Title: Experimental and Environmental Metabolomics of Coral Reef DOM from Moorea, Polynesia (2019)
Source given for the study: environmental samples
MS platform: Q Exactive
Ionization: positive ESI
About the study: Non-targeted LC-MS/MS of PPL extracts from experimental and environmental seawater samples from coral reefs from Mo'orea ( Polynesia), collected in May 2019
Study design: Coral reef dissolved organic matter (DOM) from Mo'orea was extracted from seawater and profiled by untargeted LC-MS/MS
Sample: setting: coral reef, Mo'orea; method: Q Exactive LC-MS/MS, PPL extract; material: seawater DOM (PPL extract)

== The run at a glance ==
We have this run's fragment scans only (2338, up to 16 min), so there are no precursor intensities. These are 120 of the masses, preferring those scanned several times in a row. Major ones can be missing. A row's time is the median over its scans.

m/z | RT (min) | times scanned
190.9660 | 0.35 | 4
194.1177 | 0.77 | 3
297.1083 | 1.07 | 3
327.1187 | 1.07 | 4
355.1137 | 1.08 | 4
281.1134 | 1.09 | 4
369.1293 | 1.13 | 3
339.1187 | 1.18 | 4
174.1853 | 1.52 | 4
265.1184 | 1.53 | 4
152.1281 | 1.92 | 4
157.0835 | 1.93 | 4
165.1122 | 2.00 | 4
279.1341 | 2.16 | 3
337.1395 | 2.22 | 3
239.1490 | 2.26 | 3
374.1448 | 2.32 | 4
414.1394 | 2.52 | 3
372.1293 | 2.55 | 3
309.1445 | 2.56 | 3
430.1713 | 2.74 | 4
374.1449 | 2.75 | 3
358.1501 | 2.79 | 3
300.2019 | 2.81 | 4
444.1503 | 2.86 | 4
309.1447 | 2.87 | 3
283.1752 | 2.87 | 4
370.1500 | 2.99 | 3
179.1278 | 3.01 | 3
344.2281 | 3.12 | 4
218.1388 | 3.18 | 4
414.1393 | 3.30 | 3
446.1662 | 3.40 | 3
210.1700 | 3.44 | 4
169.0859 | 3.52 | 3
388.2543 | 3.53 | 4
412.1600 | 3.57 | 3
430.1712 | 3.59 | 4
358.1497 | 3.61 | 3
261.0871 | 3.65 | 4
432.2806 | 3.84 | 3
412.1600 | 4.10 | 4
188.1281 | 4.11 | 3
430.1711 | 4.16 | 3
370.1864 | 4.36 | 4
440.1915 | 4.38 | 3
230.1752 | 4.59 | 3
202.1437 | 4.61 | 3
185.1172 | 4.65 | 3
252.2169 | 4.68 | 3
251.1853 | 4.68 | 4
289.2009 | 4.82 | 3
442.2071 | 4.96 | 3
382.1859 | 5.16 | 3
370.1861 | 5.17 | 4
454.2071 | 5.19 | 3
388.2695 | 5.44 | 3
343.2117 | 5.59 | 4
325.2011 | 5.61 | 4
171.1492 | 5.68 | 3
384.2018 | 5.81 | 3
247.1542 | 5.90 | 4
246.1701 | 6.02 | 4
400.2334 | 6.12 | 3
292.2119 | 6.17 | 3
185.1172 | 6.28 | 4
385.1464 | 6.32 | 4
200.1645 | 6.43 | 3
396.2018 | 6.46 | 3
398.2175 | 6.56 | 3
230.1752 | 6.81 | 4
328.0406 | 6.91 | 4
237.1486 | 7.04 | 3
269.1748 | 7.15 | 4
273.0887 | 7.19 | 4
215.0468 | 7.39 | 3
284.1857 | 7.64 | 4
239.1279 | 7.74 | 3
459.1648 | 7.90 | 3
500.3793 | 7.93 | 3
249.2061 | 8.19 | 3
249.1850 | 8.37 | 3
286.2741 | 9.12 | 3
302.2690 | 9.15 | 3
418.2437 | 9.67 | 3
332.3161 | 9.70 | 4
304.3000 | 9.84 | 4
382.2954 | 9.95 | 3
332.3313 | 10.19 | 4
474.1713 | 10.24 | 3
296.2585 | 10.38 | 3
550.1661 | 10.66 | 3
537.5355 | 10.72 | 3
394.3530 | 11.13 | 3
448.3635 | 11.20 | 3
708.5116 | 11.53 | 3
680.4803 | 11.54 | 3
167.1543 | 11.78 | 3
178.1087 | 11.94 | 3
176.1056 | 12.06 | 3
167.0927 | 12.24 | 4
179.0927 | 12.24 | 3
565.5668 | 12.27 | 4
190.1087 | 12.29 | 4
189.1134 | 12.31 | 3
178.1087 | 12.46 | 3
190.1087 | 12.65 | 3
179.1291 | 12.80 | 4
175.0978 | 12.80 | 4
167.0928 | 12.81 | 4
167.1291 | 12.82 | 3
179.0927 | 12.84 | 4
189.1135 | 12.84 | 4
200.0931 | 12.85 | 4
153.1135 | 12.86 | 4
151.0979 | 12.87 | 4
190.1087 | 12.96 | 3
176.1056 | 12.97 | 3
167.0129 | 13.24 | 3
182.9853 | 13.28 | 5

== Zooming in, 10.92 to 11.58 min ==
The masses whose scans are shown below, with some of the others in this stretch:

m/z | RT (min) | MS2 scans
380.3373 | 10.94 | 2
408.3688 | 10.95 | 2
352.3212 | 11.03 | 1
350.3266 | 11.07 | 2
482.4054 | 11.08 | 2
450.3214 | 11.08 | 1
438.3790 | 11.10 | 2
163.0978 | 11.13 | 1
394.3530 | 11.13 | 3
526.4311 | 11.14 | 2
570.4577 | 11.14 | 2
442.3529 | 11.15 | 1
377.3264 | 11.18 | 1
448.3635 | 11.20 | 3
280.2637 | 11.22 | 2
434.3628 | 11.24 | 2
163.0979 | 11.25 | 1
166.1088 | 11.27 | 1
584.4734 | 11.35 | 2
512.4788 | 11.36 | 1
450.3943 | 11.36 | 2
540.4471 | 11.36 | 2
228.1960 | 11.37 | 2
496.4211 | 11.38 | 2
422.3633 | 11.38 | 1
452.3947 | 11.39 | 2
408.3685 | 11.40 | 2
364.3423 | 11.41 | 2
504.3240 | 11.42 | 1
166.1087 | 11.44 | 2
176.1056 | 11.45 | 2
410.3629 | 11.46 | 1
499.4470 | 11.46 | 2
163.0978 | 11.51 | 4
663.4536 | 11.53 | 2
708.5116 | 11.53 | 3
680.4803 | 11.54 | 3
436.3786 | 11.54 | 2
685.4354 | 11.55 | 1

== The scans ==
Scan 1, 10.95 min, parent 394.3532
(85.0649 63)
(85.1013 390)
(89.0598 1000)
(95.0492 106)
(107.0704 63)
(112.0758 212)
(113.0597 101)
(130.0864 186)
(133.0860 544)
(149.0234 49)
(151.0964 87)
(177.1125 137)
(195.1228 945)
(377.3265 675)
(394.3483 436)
The ion is C21H48NO5+. Likely class: Organooxygen compounds.
Fragment ions: 85.0649 C5H9O+ | 85.1013 C6H13+ | 95.0492 C6H7O+ | 107.0704 C4H11O3+ | 113.0597 C6H9O2+ | 151.0964 C6H15O4+ | 195.1228 C8H19O5+ | 377.3265 C21H45O5+ loss of NH3 | 394.3483 precursor

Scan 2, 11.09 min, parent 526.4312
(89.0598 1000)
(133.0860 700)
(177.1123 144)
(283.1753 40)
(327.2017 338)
Likely formula C27H56O8 ([M+NH4]+, ion C27H60NO8+).
Candidates for C27H56O8 [M+NH4]+, with the chance of each: CCCCCCCCCCCCCOCCOCCOCCOCCOCCOCCOCCO (19%) | CCCCCCCCCCCC(C)OCCOCCOCCOCCOCCOCCOCCO (in silico) (10%) | not listed (71%)
Fragment ions: 283.1753 C12H27O7+ | 327.2017 C14H31O8+

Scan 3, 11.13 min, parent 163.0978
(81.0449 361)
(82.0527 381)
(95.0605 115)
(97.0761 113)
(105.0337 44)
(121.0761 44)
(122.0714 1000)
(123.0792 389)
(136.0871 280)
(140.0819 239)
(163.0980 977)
The ion is C8H11N4+.
Fragment ions: 81.0449 C4H5N2+ loss of C4H6N2 | 95.0605 C5H7N2+ loss of C3H4N2 | 97.0761 C5H9N2+ loss of C3H2N2 | 121.0761 C7H9N2+ loss of CH2N2 | 122.0714 C6H8N3+ loss of C2H3N | 123.0792 C6H9N3+• | 136.0871 C7H10N3+ loss of HCN | 163.0980 precursor

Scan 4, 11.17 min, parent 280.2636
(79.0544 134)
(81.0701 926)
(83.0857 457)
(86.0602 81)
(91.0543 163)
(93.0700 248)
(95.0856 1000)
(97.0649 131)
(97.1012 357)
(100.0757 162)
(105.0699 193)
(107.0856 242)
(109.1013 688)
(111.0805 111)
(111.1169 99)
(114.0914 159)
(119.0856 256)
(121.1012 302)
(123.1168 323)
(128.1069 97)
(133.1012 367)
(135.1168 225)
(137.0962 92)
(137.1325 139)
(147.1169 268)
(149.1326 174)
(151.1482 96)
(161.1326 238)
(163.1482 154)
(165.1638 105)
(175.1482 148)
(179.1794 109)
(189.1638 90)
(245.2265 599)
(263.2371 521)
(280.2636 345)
The ion is C18H34NO+. Likely class: Fatty Acyls.
Fragment ions: 79.0544 C6H7+ | 81.0701 C6H9+ | 83.0857 C6H11+ | 86.0602 C4H8NO+ | 91.0543 C7H7+ | 93.0700 C7H9+ | 95.0856 C7H11+ | 97.0649 C6H9O+ | 97.1012 C7H13+ | 100.0757 C5H10NO+ | 105.0699 C8H9+ | 107.0856 C8H11+ | 109.1013 C8H13+ | 111.0805 C7H11O+ | 111.1169 C8H15+ | 114.0914 C6H12NO+ | 119.0856 C9H11+ | 121.1012 C9H13+ | 123.1168 C9H15+ | 128.1069 C7H14NO+ | 133.1012 C10H13+ | 135.1168 C10H15+ | 137.0962 C9H13O+ | 137.1325 C10H17+ | 147.1169 C11H15+ | 149.1326 C11H17+ | 151.1482 C11H19+ | 163.1482 C12H19+ | 165.1638 C12H21+ | 179.1794 C13H23+ | 245.2265 C18H29+ loss of H2O + NH3 | 263.2371 C18H31O+ loss of NH3 | 280.2636 precursor

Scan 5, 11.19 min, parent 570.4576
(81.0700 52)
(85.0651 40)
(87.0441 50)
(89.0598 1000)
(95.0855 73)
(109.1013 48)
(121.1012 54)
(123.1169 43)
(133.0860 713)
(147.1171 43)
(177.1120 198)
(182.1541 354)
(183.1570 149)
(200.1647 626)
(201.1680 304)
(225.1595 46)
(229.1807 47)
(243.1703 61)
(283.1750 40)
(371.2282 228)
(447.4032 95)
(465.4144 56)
The ion is C29H64NO9+.
Fragment ions: 81.0700 C6H9+ | 85.0651 C5H9O+ | 87.0441 C4H7O2+ | 89.0598 C4H9O2+ | 95.0855 C7H11+ | 109.1013 C8H13+ | 121.1012 C9H13+ | 123.1169 C9H15+ | 133.0860 C6H13O3+ | 147.1171 C11H15+ | 177.1120 C8H17O4+ | 182.1541 C11H20NO+ | 200.1647 C11H22NO2+ | 229.1807 C13H25O3+ | 283.1750 C12H27O7+ | 371.2282 C16H35O9+

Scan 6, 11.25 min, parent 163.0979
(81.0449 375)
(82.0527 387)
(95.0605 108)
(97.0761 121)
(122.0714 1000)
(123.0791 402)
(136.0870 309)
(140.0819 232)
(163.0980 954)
The ion is C8H11N4+.
Fragment ions: 81.0449 C4H5N2+ loss of C4H6N2 | 95.0605 C5H7N2+ loss of C3H4N2 | 97.0761 C5H9N2+ loss of C3H2N2 | 122.0714 C6H8N3+ loss of C2H3N | 123.0791 C6H9N3+• | 136.0870 C7H10N3+ loss of HCN | 163.0980 precursor

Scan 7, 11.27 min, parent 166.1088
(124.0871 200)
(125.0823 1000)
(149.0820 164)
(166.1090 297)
The ion is C7H12N5+.
Fragment ions: 124.0871 C6H10N3+ loss of CH2N2 | 125.0823 C5H9N4+ loss of C2H3N | 149.0820 C7H9N4+ loss of NH3 | 166.1090 precursor

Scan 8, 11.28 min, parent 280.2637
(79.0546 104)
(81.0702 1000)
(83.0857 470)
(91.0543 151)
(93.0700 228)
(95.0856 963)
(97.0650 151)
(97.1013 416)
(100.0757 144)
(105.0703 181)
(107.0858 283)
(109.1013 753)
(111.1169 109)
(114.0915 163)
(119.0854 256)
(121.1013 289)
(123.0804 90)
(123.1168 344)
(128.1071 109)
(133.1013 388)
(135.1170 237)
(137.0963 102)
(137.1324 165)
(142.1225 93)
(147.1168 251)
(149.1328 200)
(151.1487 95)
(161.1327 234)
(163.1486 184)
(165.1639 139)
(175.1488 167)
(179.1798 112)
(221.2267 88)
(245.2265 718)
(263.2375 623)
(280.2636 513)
The ion is C18H34NO+. Likely class: Fatty Acyls.
Fragment ions: 79.0546 C6H7+ | 81.0702 C6H9+ | 83.0857 C6H11+ | 91.0543 C7H7+ | 93.0700 C7H9+ | 95.0856 C7H11+ | 97.0650 C6H9O+ | 97.1013 C7H13+ | 100.0757 C5H10NO+ | 105.0703 C8H9+ | 107.0858 C8H11+ | 109.1013 C8H13+ | 111.1169 C8H15+ | 114.0915 C6H12NO+ | 119.0854 C9H11+ | 121.1013 C9H13+ | 123.0804 C8H11O+ | 123.1168 C9H15+ | 128.1071 C7H14NO+ | 133.1013 C10H13+ | 135.1170 C10H15+ | 137.0963 C9H13O+ | 137.1324 C10H17+ | 142.1225 C8H16NO+ | 147.1168 C11H15+ | 149.1328 C11H17+ | 151.1487 C11H19+ | 163.1486 C12H19+ | 165.1639 C12H21+ | 179.1798 C13H23+ | 221.2267 C16H29+ loss of C2H5NO | 245.2265 C18H29+ loss of H2O + NH3 | 263.2375 C18H31O+ loss of NH3 | 280.2636 precursor

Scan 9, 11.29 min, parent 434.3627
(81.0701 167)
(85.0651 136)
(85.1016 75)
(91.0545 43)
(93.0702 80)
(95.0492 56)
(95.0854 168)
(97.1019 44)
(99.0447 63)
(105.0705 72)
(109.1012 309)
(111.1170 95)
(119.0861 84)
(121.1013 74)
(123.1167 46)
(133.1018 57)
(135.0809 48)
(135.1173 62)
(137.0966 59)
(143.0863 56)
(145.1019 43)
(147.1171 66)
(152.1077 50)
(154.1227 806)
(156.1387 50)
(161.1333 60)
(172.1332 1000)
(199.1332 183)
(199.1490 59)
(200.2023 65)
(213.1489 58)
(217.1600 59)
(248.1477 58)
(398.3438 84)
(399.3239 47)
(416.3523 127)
The ion is C27H48NO3+.
Fragment ions: 81.0701 C6H9+ | 85.0651 C5H9O+ | 85.1016 C6H13+ | 91.0545 C7H7+ | 93.0702 C7H9+ | 95.0492 C6H7O+ | 95.0854 C7H11+ | 97.1019 C7H13+ | 99.0447 C5H7O2+ | 105.0705 C8H9+ | 109.1012 C8H13+ | 111.1170 C8H15+ | 119.0861 C9H11+ | 121.1013 C9H13+ | 123.1167 C9H15+ | 133.1018 C10H13+ | 135.0809 C9H11O+ | 135.1173 C10H15+ | 137.0966 C9H13O+ | 143.0863 C11H11+ | 145.1019 C11H13+ | 147.1171 C11H15+ | 152.1077 C9H14NO+ | 154.1227 C9H16NO+ | 156.1387 C9H18NO+ | 161.1333 C12H17+ | 172.1332 C9H18NO2+ | 199.1332 C11H19O3+ | 199.1490 C15H19+ | 213.1489 C12H21O3+ | 416.3523 C27H46NO2+ loss of H2O

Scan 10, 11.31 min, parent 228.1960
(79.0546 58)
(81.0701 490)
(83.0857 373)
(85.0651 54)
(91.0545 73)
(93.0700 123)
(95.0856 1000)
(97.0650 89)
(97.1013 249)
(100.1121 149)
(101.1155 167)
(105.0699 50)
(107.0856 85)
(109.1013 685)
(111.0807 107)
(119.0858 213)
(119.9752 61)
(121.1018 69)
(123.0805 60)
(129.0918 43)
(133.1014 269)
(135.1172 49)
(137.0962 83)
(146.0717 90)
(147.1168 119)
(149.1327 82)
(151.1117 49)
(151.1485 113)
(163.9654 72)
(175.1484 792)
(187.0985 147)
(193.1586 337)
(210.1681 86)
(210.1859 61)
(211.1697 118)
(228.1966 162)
The ion is C13H26NO2+. Likely class: Fatty Acyls.
Fragment ions: 79.0546 C6H7+ | 81.0701 C6H9+ | 83.0857 C6H11+ | 85.0651 C5H9O+ | 91.0545 C7H7+ | 93.0700 C7H9+ | 95.0856 C7H11+ | 97.0650 C6H9O+ | 97.1013 C7H13+ | 100.1121 C6H14N+ | 105.0699 C8H9+ | 107.0856 C8H11+ | 109.1013 C8H13+ | 111.0807 C7H11O+ | 119.0858 C9H11+ | 121.1018 C9H13+ | 123.0805 C8H11O+ | 129.0918 C7H13O2+ loss of C6H13N | 133.1014 C10H13+ | 135.1172 C10H15+ | 147.1168 C11H15+ | 149.1327 C11H17+ | 151.1117 C10H15O+ | 151.1485 C11H19+ loss of C2H7NO2 | 175.1484 C13H19+ loss of 2 H2O + NH3 | 193.1586 C13H21O+ loss of H2O + NH3 | 210.1859 C13H24NO+ loss of H2O | 211.1697 C13H23O2+ loss of NH3 | 228.1966 precursor

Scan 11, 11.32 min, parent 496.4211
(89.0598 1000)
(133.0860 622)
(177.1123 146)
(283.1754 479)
Likely formula C26H54O7 ([M+NH4]+, ion C26H58NO7+). Likely class: Organooxygen compounds.
Fragment ions: 283.1754 C12H27O7+

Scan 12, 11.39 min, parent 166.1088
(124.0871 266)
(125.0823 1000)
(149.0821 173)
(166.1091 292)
The ion is C7H12N5+.
Fragment ions: 124.0871 C6H10N3+ loss of CH2N2 | 125.0823 C5H9N4+ loss of C2H3N | 149.0821 C7H9N4+ loss of NH3 | 166.1091 precursor

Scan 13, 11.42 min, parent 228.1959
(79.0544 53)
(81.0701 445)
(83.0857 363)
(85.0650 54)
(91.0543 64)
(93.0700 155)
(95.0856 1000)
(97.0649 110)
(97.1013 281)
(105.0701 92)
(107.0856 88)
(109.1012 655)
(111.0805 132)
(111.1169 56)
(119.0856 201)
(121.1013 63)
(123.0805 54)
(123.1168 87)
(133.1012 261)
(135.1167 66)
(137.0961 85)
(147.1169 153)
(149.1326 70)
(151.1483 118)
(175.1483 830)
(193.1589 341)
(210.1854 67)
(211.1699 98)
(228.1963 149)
The ion is C13H26NO2+. Likely class: Fatty Acyls.
Fragment ions: 79.0544 C6H7+ | 81.0701 C6H9+ | 83.0857 C6H11+ | 85.0650 C5H9O+ | 91.0543 C7H7+ | 93.0700 C7H9+ | 95.0856 C7H11+ | 97.0649 C6H9O+ | 97.1013 C7H13+ | 105.0701 C8H9+ | 107.0856 C8H11+ | 109.1012 C8H13+ | 111.0805 C7H11O+ | 111.1169 C8H15+ | 119.0856 C9H11+ | 121.1013 C9H13+ | 123.0805 C8H11O+ | 123.1168 C9H15+ | 133.1012 C10H13+ | 135.1167 C10H15+ | 147.1169 C11H15+ | 149.1326 C11H17+ | 151.1483 C11H19+ loss of C2H7NO2 | 175.1483 C13H19+ loss of 2 H2O + NH3 | 193.1589 C13H21O+ loss of H2O + NH3 | 210.1854 C13H24NO+ loss of H2O | 211.1699 C13H23O2+ loss of NH3 | 228.1963 precursor

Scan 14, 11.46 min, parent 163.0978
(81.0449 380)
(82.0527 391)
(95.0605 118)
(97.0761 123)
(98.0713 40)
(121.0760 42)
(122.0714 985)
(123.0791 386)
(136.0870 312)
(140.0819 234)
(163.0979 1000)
The ion is C8H11N4+.
Fragment ions: 81.0449 C4H5N2+ loss of C4H6N2 | 95.0605 C5H7N2+ loss of C3H4N2 | 97.0761 C5H9N2+ loss of C3H2N2 | 98.0713 C4H8N3+ loss of C4H3N | 121.0760 C7H9N2+ loss of CH2N2 | 122.0714 C6H8N3+ loss of C2H3N | 123.0791 C6H9N3+• | 136.0870 C7H10N3+ loss of HCN | 163.0979 precursor

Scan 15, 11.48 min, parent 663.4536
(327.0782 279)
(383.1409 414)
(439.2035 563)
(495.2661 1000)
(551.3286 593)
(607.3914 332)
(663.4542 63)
[M+H]+ of Tris(2,4-di-tert-butylphenyl)phosphate (C42H63O4P); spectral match. CC(C)(C)c1ccc(OP(=O)(Oc2ccc(C(C)(C)C)cc2C(C)(C)C)Oc2ccc(C(C)(C)C)cc2C(C)(C)C)c(C(C)(C)C)c1.
Fragment ions: 383.1409 C22H24O4P+ | 439.2035 C26H32O4P+ | 495.2661 C30H40O4P+ | 551.3286 C34H48O4P+ | 607.3914 C38H56O4P+ loss of C4H8 | 663.4542 precursor

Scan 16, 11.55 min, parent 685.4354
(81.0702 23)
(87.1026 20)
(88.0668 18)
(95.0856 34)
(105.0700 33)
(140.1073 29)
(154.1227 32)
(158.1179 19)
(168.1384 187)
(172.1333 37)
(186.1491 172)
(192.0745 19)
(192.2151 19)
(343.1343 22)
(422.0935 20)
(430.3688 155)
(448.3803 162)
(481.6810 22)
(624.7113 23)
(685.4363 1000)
Comes out with scan 15, and the two masses fit one molecule, C42H63O4P, as [M+H]+ there and [M+Na]+ here. That would make the ion C42H63NaO4P+.

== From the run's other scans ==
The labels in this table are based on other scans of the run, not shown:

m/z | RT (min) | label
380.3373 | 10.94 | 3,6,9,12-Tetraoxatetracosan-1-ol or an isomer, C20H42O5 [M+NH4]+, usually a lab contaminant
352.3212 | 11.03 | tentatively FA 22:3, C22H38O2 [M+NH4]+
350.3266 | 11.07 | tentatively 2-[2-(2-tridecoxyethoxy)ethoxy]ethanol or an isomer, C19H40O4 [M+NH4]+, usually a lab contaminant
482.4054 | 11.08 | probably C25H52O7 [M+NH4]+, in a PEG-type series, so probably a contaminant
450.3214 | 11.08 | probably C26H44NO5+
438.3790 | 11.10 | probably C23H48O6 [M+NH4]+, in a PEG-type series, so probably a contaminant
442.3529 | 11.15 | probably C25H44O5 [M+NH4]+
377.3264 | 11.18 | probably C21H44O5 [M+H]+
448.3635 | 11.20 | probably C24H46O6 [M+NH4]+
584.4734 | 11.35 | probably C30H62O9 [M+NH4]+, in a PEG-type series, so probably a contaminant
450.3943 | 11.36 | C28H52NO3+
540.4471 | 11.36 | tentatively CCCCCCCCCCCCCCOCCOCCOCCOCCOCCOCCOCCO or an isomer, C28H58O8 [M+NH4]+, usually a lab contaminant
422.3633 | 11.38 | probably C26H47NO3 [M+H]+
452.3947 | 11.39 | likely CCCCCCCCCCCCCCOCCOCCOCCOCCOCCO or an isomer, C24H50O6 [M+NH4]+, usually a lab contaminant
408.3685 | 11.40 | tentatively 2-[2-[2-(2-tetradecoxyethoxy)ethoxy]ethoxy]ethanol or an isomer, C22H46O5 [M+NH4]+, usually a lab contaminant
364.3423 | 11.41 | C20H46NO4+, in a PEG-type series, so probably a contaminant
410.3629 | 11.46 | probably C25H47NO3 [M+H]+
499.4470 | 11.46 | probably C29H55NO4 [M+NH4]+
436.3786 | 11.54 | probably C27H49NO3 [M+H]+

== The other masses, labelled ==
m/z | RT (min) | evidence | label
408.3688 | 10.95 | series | likely a PEG-type polymer or detergent, one of a series 44.026 Da apart in neutral mass
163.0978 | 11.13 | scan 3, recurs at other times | C8H11N4+ (perhaps background, or a peak's tail)
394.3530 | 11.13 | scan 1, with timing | probably [M+NH4]+ of the molecule that gives 377.3264 (C21H44O5)
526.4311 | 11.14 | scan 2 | probably C27H56O8 [M+NH4]+, in a PEG-type series, so probably a contaminant
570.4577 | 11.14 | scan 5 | C29H64NO9+, in a PEG-type series, so probably a contaminant
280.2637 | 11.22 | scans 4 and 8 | C18H34NO+
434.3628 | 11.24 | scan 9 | C27H48NO3+
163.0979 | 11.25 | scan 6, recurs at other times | C8H11N4+ (perhaps background, or a peak's tail)
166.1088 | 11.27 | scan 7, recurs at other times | C7H12N5+ (perhaps background, or a peak's tail)
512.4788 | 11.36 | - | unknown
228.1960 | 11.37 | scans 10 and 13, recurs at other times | C13H26NO2+ (perhaps background, or a peak's tail)
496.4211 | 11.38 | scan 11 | probably C26H54O7 [M+NH4]+, in a PEG-type series, so probably a contaminant
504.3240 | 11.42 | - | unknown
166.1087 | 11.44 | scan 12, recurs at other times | C7H12N5+ (perhaps background, or a peak's tail)
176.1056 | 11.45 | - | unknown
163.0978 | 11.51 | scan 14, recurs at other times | C8H11N4+ (perhaps background, or a peak's tail)
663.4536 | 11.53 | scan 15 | putatively Tris(2,4-di-tert-butylphenyl)phosphate, C42H63O4P [M+H]+, usually a lab contaminant
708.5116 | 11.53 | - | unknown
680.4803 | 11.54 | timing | probably [M+NH4]+ of the molecule that gives 663.4536 (putatively Tris(2,4-di-tert-butylphenyl)phosphate), usually a lab contaminant
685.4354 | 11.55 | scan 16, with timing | probably [M+Na]+ of the molecule that gives 663.4536 (putatively Tris(2,4-di-tert-butylphenyl)phosphate), usually a lab contaminant

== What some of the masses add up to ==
- At 11.18 min, 2 masses probably come from one molecule, C21H44O5: 377.3264 [M+H]+ and 394.3530 [M+NH4]+.
- At 11.53 min, 3 masses probably come from one molecule, putatively Tris(2,4-di-tert-butylphenyl)phosphate (C42H63O4P), usually a lab contaminant: 663.4536 [M+H]+, 685.4354 [M+Na]+ and 680.4803 [M+NH4]+.